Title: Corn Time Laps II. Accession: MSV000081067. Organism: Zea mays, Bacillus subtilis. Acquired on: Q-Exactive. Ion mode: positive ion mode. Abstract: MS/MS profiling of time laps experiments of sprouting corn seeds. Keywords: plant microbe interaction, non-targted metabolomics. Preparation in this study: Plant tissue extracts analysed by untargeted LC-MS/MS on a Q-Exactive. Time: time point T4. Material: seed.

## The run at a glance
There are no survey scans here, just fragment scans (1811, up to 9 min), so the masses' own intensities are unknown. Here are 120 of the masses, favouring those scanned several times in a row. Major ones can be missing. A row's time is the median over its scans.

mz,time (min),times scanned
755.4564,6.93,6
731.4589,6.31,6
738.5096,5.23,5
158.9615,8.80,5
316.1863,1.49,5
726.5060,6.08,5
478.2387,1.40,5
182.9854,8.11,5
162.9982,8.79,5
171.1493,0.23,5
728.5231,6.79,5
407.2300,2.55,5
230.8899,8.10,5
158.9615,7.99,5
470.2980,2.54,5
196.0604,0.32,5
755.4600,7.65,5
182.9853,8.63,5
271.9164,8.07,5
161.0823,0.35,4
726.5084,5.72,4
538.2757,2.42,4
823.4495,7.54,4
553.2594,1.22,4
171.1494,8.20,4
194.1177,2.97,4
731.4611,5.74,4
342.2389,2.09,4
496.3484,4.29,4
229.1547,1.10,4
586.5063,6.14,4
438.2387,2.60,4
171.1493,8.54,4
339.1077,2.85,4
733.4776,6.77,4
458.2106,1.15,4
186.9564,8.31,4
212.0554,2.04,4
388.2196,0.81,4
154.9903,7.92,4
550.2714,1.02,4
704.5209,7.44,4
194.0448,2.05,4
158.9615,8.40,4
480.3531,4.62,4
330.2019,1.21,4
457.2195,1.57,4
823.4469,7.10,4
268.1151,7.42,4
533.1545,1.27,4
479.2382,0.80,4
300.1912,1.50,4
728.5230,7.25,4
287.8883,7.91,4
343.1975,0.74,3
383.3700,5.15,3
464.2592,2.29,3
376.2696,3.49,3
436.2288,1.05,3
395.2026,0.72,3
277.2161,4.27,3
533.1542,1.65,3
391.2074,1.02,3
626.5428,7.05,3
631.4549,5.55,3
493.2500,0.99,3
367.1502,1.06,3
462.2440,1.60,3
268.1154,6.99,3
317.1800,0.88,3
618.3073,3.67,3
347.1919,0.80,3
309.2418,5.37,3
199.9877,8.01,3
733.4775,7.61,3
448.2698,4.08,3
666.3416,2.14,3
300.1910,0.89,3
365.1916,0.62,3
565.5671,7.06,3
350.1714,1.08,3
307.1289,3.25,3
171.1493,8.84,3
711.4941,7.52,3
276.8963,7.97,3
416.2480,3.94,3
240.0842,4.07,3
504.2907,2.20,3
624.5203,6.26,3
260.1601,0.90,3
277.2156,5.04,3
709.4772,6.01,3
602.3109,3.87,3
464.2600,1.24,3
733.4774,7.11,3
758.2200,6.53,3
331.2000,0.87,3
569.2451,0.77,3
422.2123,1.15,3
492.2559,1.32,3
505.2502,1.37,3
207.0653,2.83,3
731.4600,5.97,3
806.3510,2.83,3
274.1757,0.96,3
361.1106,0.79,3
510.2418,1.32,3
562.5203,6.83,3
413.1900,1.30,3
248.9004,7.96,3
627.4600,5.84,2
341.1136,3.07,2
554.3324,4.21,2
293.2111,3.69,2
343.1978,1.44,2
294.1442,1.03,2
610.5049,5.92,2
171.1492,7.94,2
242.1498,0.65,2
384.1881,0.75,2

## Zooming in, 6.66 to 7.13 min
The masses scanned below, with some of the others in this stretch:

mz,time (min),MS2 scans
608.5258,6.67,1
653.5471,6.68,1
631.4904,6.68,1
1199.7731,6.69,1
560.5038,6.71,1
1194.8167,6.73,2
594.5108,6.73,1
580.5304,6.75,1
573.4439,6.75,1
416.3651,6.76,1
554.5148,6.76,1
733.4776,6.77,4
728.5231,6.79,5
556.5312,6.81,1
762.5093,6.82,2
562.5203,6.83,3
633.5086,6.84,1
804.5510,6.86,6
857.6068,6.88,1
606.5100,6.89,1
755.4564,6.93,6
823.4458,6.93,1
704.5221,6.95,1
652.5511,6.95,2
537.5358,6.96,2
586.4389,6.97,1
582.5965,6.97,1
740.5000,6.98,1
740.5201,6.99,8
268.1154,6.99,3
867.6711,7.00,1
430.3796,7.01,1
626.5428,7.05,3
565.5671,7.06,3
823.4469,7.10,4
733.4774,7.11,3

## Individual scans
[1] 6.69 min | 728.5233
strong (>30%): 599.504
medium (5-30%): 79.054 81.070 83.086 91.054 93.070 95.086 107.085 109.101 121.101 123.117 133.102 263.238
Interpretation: Likely CCCCCC=CCC=CCCCCCCCC(=O)OCC(COP(=O)(O)OC)OC(=O)CCCCCCCC=CCC=CCCCCC or a close isomer (C40H71O8P, [M+NH4]+). Likely class: Glycerophospholipids.
Peak assignments: 79.054 = C6H7+; 81.070 = C6H9+; 83.086 = C6H11+; 91.054 = C7H7+; 93.070 = C7H9+; 95.086 = C7H11+; 107.085 = C8H11+; 109.101 = C8H13+; 121.101 = C9H13+; 123.117 = C9H15+; 133.102 = C10H13+; 263.238 = C18H31O+; 599.504 = C39H67O4+

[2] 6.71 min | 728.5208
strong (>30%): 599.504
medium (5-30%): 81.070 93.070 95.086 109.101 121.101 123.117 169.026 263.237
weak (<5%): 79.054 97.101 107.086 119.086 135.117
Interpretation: Likely CCCCCC=CCC=CCCCCCCCC(=O)OCC(COP(=O)(O)OC)OC(=O)CCCCCCCC=CCC=CCCCCC or a close isomer (C40H71O8P, [M+NH4]+).
Peak assignments: 79.054 = C6H7+; 81.070 = C6H9+; 93.070 = C7H9+; 95.086 = C7H11+; 97.101 = C7H13+; 107.086 = C8H11+; 109.101 = C8H13+; 119.086 = C9H11+; 121.101 = C9H13+; 123.117 = C9H15+; 135.117 = C10H15+; 169.026 = C4H10O5P+; 263.237 = C18H31O+; 599.504 = C39H67O4+

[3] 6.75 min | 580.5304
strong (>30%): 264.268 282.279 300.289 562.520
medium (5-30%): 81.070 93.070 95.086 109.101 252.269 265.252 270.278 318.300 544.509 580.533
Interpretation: Tentatively the lipid Cer 36:2;O3 (C36H69NO4, [M+H]+).
Peak assignments: 81.070 = C6H9+; 93.070 = C7H9+; 95.086 = C7H11+; 109.101 = C8H13+; 252.269 = C17H34N+; 264.268 = C18H34N+; 265.252 = C18H33O+; 270.278 = C17H36NO+; 282.279 = C18H36NO+; 300.289 = C18H38NO2+; 318.300 = C18H40NO3+; 544.509 = C36H66NO2+ loss of 2 H2O; 562.520 = C36H68NO3+ loss of H2O; 580.533 = C36H70NO4+ precursor

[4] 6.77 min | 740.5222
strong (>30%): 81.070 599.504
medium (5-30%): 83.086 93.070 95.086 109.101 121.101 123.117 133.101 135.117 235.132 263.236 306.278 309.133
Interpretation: PE 36:4, C41H74NO8P, [M+H]+; phosphatidylethanolamine by its class-specific fragments. Only the total of carbons and double bonds is known.
Peak assignments: 81.070 = C6H9+; 83.086 = C6H11+; 93.070 = C7H9+; 95.086 = C7H11+; 109.101 = C8H13+; 121.101 = C9H13+; 123.117 = C9H15+; 133.101 = C10H13+; 135.117 = C10H15+; 235.132 = C14H19O3+; 263.236 = C18H31O+; 306.278 = C20H36NO+; 599.504 = C39H67O4+

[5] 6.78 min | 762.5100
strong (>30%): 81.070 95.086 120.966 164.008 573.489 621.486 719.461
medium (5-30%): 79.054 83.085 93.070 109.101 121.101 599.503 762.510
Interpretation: Ion C41H74NNaO8P+, likely [M+Na]+ of C41H74NO8P; structure open.
Peak assignments: 79.054 = C6H7+; 81.070 = C6H9+; 83.085 = C6H11+; 93.070 = C7H9+; 95.086 = C7H11+; 109.101 = C8H13+; 121.101 = C9H13+; 164.008 = C2H8NNaO4P+; 719.461 = C39H69NaO8P+ loss of C2H5N; 762.510 = C41H74NNaO8P+ precursor

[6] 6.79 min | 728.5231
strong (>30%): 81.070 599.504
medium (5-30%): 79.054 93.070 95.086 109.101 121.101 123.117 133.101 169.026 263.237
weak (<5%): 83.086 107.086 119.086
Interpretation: Likely CCCCCC=CCC=CCCCCCCCC(=O)OCC(COP(=O)(O)OC)OC(=O)CCCCCCCC=CCC=CCCCCC or a close isomer (C40H71O8P, [M+NH4]+). Likely class: Glycerophospholipids.
Peak assignments: 79.054 = C6H7+; 81.070 = C6H9+; 83.086 = C6H11+; 93.070 = C7H9+; 95.086 = C7H11+; 107.086 = C8H11+; 109.101 = C8H13+; 119.086 = C9H11+; 121.101 = C9H13+; 123.117 = C9H15+; 133.101 = C10H13+; 169.026 = C4H10O5P+; 263.237 = C18H31O+; 599.504 = C39H67O4+

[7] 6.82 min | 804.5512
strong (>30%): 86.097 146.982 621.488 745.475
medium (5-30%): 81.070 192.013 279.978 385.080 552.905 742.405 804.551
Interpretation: Ion C44H80NNaO8P+, likely [M+Na]+ of C44H80NO8P; structure open. Likely class: Glycerophospholipids.
Peak assignments: 81.070 = C6H9+; 86.097 = C5H12N+; 146.982 = C2H5NaO4P+; 745.475 = C41H71NaO8P+ loss of C3H9N; 804.551 = C44H80NNaO8P+ precursor

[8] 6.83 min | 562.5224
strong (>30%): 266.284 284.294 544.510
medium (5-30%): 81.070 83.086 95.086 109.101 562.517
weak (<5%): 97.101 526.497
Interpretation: Elutes with scan 3, and together they fit one molecule, C36H69NO4, as [M+H]+ there and [M+H-H2O]+ here. So this ion is probably C36H68NO3+.
Peak assignments: 81.070 = C6H9+; 83.086 = C6H11+; 95.086 = C7H11+; 97.101 = C7H13+; 109.101 = C8H13+; 266.284 = C18H36N+; 284.294 = C18H38NO+; 526.497 = C36H64NO+ loss of 2 H2O; 544.510 = C36H66NO2+ loss of H2O; 562.517 = C36H68NO3+ precursor

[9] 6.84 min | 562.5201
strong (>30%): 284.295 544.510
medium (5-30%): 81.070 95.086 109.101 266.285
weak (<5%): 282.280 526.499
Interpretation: Appears at about the same time as scan 3, and the two masses fit one molecule, C36H69NO4, as [M+H]+ there and [M+H-H2O]+ here. The ion is then C36H68NO3+.
Peak assignments: 81.070 = C6H9+; 95.086 = C7H11+; 109.101 = C8H13+; 266.285 = C18H36N+; 282.280 = C18H36NO+; 284.295 = C18H38NO+; 526.499 = C36H64NO+ loss of 2 H2O; 544.510 = C36H66NO2+ loss of H2O

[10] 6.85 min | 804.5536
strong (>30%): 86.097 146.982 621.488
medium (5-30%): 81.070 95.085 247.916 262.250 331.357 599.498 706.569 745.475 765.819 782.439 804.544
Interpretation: Tentatively the lipid PC 36:4 (C44H80NO8P, [M+Na]+).
Peak assignments: 81.070 = C6H9+; 86.097 = C5H12N+; 95.085 = C7H11+; 146.982 = C2H5NaO4P+; 262.250 = C16H33NNa+; 745.475 = C41H71NaO8P+ loss of C3H9N; 804.544 = C44H80NNaO8P+ precursor

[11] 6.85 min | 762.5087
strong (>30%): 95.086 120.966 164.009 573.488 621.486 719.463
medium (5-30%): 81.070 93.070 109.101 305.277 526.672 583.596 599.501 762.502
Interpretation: Ion C41H74NNaO8P+, likely [M+Na]+ of C41H74NO8P; structure open. Likely class: Glycerophospholipids.
Peak assignments: 81.070 = C6H9+; 93.070 = C7H9+; 95.086 = C7H11+; 109.101 = C8H13+; 164.009 = C2H8NNaO4P+; 719.463 = C39H69NaO8P+ loss of C2H5N; 762.502 = C41H74NNaO8P+ precursor

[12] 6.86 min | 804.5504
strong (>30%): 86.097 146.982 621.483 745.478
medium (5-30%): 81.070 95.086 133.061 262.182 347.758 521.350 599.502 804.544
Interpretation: Ion C44H80NNaO8P+, likely [M+Na]+ of C44H80NO8P; structure open. Likely class: Glycerophospholipids.
Peak assignments: 81.070 = C6H9+; 86.097 = C5H12N+; 95.086 = C7H11+; 146.982 = C2H5NaO4P+; 262.182 = C16H24NO2+; 745.478 = C41H71NaO8P+ loss of C3H9N; 804.544 = C44H80NNaO8P+ precursor

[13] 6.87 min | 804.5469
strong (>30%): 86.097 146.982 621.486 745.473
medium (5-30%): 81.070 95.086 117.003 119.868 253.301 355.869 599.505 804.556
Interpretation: Ion C44H80NNaO8P+, likely [M+Na]+ of C44H80NO8P; structure open. Likely class: Glycerophospholipids.
Peak assignments: 81.070 = C6H9+; 86.097 = C5H12N+; 95.086 = C7H11+; 146.982 = C2H5NaO4P+; 599.505 = C39H67O4+; 804.556 = C44H80NNaO8P+ precursor

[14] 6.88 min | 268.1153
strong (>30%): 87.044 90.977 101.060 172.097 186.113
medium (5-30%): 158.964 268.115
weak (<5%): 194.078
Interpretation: Ion C11H19NNaO5+, likely [M+Na]+ of C11H19NO5; structure open. Another ion of the same compound would help confirm this.
Peak assignments: 87.044 = C4H7O2+; 101.060 = C5H9O2+; 172.097 = C8H14NO3+ loss of C3H5NaO2; 186.113 = C9H16NO3+ loss of C2H3NaO2; 194.078 = C8H13NNaO3+ loss of C3H6O2; 268.115 = C11H19NNaO5+ precursor

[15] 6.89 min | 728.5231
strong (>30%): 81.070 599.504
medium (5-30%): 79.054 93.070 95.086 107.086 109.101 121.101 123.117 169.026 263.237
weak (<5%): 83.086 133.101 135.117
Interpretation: Likely CCCCCC=CCC=CCCCCCCCC(=O)OCC(COP(=O)(O)OC)OC(=O)CCCCCCCC=CCC=CCCCCC or a close isomer (C40H71O8P, [M+NH4]+).
Peak assignments: 79.054 = C6H7+; 81.070 = C6H9+; 83.086 = C6H11+; 93.070 = C7H9+; 95.086 = C7H11+; 107.086 = C8H11+; 109.101 = C8H13+; 121.101 = C9H13+; 123.117 = C9H15+; 133.101 = C10H13+; 135.117 = C10H15+; 169.026 = C4H10O5P+; 263.237 = C18H31O+; 599.504 = C39H67O4+

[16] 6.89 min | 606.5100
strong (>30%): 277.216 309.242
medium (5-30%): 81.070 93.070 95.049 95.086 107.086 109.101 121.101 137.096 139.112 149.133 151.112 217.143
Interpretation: Ion C37H68NO5+, likely [M+NH4]+ of C37H64O5; structure open. Likely class: Glycerolipids.
Peak assignments: 81.070 = C6H9+; 93.070 = C7H9+; 95.049 = C6H7O+; 95.086 = C7H11+; 107.086 = C8H11+; 109.101 = C8H13+; 121.101 = C9H13+; 137.096 = C9H13O+; 139.112 = C9H15O+; 149.133 = C11H17+; 151.112 = C10H15O+; 217.143 = C11H21O4+; 277.216 = C18H29O2+; 309.242 = C19H33O3+

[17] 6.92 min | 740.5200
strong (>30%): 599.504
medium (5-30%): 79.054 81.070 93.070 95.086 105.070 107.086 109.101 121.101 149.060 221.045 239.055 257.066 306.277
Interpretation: Lipid: PE 36:4 (C41H74NO8P, [M+H]+).
Peak assignments: 79.054 = C6H7+; 81.070 = C6H9+; 93.070 = C7H9+; 95.086 = C7H11+; 105.070 = C8H9+; 107.086 = C8H11+; 109.101 = C8H13+; 121.101 = C9H13+; 149.060 = C9H9O2+; 221.045 = C11H9O5+; 306.277 = C20H36NO+; 599.504 = C39H67O4+

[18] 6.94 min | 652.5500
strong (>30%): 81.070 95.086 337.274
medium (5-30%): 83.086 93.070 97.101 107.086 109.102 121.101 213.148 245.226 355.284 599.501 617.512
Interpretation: Tentative composition C39H74NO6+.
Peak assignments: 81.070 = C6H9+; 83.086 = C6H11+; 93.070 = C7H9+; 95.086 = C7H11+; 97.101 = C7H13+; 107.086 = C8H11+; 109.102 = C8H13+; 121.101 = C9H13+; 213.148 = C12H21O3+; 245.226 = C18H29+; 337.274 = C21H37O3+; 355.284 = C21H39O4+; 599.501 = C39H67O4+ loss of 2 H2O + NH3; 617.512 = C39H69O5+ loss of H2O + NH3

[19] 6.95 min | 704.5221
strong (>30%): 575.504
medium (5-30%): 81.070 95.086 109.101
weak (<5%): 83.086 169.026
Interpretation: Tentatively CCCCCC=CCC=CCCCCCCCC(=O)OC(COC(=O)CCCCCCCCCCCCCCC)COP(=O)(O)OC or a related isomer (C38H71O8P, [M+NH4]+). Likely class: Glycerophospholipids.
Peak assignments: 81.070 = C6H9+; 83.086 = C6H11+; 95.086 = C7H11+; 109.101 = C8H13+; 169.026 = C4H10O5P+; 575.504 = C37H67O4+

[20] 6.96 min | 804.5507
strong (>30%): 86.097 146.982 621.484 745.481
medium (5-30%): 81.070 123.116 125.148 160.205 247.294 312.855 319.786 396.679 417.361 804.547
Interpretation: Ion C44H80NNaO8P+, likely [M+Na]+ of C44H80NO8P; structure open. Likely class: Glycerophospholipids.
Peak assignments: 81.070 = C6H9+; 86.097 = C5H12N+; 123.116 = C9H15+; 146.982 = C2H5NaO4P+; 745.481 = C41H71NaO8P+ loss of C3H9N; 804.547 = C44H80NNaO8P+ precursor

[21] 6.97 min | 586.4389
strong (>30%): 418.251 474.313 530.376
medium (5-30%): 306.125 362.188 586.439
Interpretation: Ion C36H61NO3P+, likely [M+H]+ of C36H60NO3P; structure open. Likely class: Benzene and substituted derivatives.
Possible structures for C36H60NO3P [M+H]+ (probability): 0.11 CCCCN(CCCC)P(=O)(Oc1ccc(C(C)(C)C)cc1C(C)(C)C)Oc1ccc(C(C)(C)C)cc1C(C)(C)C (in silico); 0.03 CC(C)(C)c1cc(C(C)(C)C)c(OP(N)(=O)Oc2c(C(C)(C)C)cc(C(C)(C)C)cc2C(C)(C)C)c(C(C)(C)C)c1 (in silico); 0.86 not listed
Peak assignments: 306.125 = C16H21NO3P+; 362.188 = C20H29NO3P+; 418.251 = C24H37NO3P+; 474.313 = C28H45NO3P+; 530.376 = C32H53NO3P+ loss of C4H8; 586.439 = C36H61NO3P+ precursor

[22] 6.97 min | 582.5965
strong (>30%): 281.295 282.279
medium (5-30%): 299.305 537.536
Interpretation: Tentatively N-[2-(hexadecanoylamino)ethyl]octadecanamide, CCCCCCCCCCCCCCCCCC(=O)NCCNC(=O)CCCCCCCCCCCCCCC or a related isomer (C36H72N2O2, [M+NH4]+).
Peak assignments: 281.295 = C18H37N2+; 282.279 = C18H36NO+; 299.305 = C18H39N2O+; 537.536 = C34H69N2O2+ loss of C2H7N

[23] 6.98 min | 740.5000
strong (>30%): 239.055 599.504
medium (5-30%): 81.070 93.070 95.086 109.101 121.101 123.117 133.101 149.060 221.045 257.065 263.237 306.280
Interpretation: By mass alone: 133.101 C10H13+, 123.117 C9H15+, 121.101 C9H13+, 109.101 C8H13+, 95.086 C7H11+, 93.070 C7H9+, 81.070 C6H9+. No formula scored well. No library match.

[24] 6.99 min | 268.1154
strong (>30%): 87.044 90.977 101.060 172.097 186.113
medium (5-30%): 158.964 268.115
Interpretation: Ion C11H19NNaO5+, likely [M+Na]+ of C11H19NO5; structure open. Likely class: Carboxylic acids and derivatives. Another ion of the same compound would help confirm this.
Peak assignments: 87.044 = C4H7O2+; 101.060 = C5H9O2+; 172.097 = C8H14NO3+ loss of C3H5NaO2; 186.113 = C9H16NO3+ loss of C2H3NaO2; 268.115 = C11H19NNaO5+ precursor

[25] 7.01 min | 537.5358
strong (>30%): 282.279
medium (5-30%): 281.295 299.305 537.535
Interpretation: Likely N-[2-(hexadecanoylamino)ethyl]hexadecanamide, CCCCCCCCCCCCCCCC(=O)NCCNC(=O)CCCCCCCCCCCCCCC or a close isomer (C34H68N2O2, [M+H]+).
Peak assignments: 281.295 = C18H37N2+; 282.279 = C18H36NO+; 299.305 = C18H39N2O+; 537.535 = C34H69N2O2+ precursor

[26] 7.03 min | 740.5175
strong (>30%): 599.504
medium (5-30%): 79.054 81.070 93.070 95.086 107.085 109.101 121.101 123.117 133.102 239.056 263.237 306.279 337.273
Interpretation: Ion C41H75NO8P+, likely [M+H]+ of C41H74NO8P; structure open.
Peak assignments: 79.054 = C6H7+; 81.070 = C6H9+; 93.070 = C7H9+; 95.086 = C7H11+; 107.085 = C8H11+; 109.101 = C8H13+; 121.101 = C9H13+; 123.117 = C9H15+; 133.102 = C10H13+; 263.237 = C18H31O+; 306.279 = C20H36NO+; 337.273 = C21H37O3+; 599.504 = C39H67O4+

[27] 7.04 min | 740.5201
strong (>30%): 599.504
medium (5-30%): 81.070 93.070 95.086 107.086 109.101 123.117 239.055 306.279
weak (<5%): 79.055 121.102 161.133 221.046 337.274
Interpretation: PE 36:4, C41H74NO8P, [M+H]+; phosphatidylethanolamine by its class-specific fragments.
Peak assignments: 79.055 = C6H7+; 81.070 = C6H9+; 93.070 = C7H9+; 95.086 = C7H11+; 107.086 = C8H11+; 109.101 = C8H13+; 121.102 = C9H13+; 123.117 = C9H15+; 161.133 = C12H17+; 221.046 = C11H9O5+; 306.279 = C20H36NO+; 337.274 = C21H37O3+; 599.504 = C39H67O4+

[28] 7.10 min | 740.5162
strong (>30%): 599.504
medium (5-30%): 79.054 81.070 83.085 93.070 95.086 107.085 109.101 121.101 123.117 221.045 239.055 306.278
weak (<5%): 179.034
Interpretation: Composition C41H75NO8P+; not identified further.
Peak assignments: 79.054 = C6H7+; 81.070 = C6H9+; 83.085 = C6H11+; 93.070 = C7H9+; 95.086 = C7H11+; 107.085 = C8H11+; 109.101 = C8H13+; 121.101 = C9H13+; 123.117 = C9H15+; 179.034 = C9H7O4+; 221.045 = C11H9O5+; 306.278 = C20H36NO+; 599.504 = C39H67O4+

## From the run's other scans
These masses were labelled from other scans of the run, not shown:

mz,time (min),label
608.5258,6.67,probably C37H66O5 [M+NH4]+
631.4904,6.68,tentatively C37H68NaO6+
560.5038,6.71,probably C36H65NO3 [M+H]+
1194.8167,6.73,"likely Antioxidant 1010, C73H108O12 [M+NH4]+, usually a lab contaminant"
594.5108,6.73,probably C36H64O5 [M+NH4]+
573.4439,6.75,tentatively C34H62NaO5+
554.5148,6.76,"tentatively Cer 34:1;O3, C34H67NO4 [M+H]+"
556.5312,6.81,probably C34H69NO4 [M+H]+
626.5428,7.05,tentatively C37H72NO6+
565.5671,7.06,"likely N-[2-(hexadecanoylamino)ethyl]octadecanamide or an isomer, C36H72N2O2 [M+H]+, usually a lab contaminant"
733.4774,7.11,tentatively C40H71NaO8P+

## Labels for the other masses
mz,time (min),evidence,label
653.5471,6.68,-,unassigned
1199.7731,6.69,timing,"probably [M+Na]+ of the molecule that gives 1194.8167 (likely Antioxidant 1010), usually a lab contaminant"
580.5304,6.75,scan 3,"tentatively Cer 36:2;O3, C36H69NO4 [M+H]+"
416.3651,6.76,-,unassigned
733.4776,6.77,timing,probably [M+Na]+ of the molecule that gives 728.5231 (C40H71O8P)
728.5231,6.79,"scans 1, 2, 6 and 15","likely CCCCCC=CCC=CCCCCCCCC(=O)OCC(COP(=O)(O)OC)OC(=O)CCCCCCCC=CCC=CCCCCC or an isomer, C40H71O8P [M+NH4]+"
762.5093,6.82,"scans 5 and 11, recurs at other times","probably C41H74NO8P [M+Na]+ (perhaps background, or a peak's tail)"
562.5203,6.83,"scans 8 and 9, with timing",probably [M+H-H2O]+ of the molecule that gives 580.5304 (tentatively Cer 36:2;O3)
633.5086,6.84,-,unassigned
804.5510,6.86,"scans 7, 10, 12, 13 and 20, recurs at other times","tentatively PC 36:4, C44H80NO8P [M+Na]+ (perhaps background, or a peak's tail)"
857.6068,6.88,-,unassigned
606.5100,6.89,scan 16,probably C37H64O5 [M+NH4]+
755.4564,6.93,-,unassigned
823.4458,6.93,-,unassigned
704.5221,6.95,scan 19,"tentatively CCCCCC=CCC=CCCCCCCCC(=O)OC(COC(=O)CCCCCCCCCCCCCCC)COP(=O)(O)OC or an isomer, C38H71O8P [M+NH4]+"
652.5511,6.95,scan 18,tentatively C39H74NO6+
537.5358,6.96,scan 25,"likely N-[2-(hexadecanoylamino)ethyl]hexadecanamide or an isomer, C34H68N2O2 [M+H]+, usually a lab contaminant"
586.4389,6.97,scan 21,probably C36H60NO3P [M+H]+
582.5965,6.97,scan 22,"tentatively N-[2-(hexadecanoylamino)ethyl]octadecanamide or an isomer, C36H72N2O2 [M+NH4]+, usually a lab contaminant"
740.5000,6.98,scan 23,unassigned
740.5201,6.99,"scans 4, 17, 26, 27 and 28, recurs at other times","PE 36:4, C41H74NO8P [M+H]+ (perhaps background, or a peak's tail)"
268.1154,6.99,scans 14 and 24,probably C11H19NO5 [M+Na]+
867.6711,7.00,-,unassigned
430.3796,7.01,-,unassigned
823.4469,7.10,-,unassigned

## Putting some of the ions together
- At 6.73 min, 2 masses probably come from one molecule, likely Antioxidant 1010 (C73H108O12), usually a lab contaminant: 1194.8167 [M+NH4]+ and 1199.7731 [M+Na]+.
- At 6.75 min, 2 masses probably come from one molecule, tentatively Cer 36:2;O3 (C36H69NO4): 580.5304 [M+H]+ and 562.5203 [M+H-H2O]+.
- At 6.79 min, 2 masses probably come from one molecule, likely CCCCCC=CCC=CCCCCCCCC(=O)OCC(COP(=O)(O)OC)OC(=O)CCCCCCCC=CCC=CCCCCC or an isomer (C40H71O8P): 728.5231 [M+NH4]+ and 733.4776 [M+Na]+.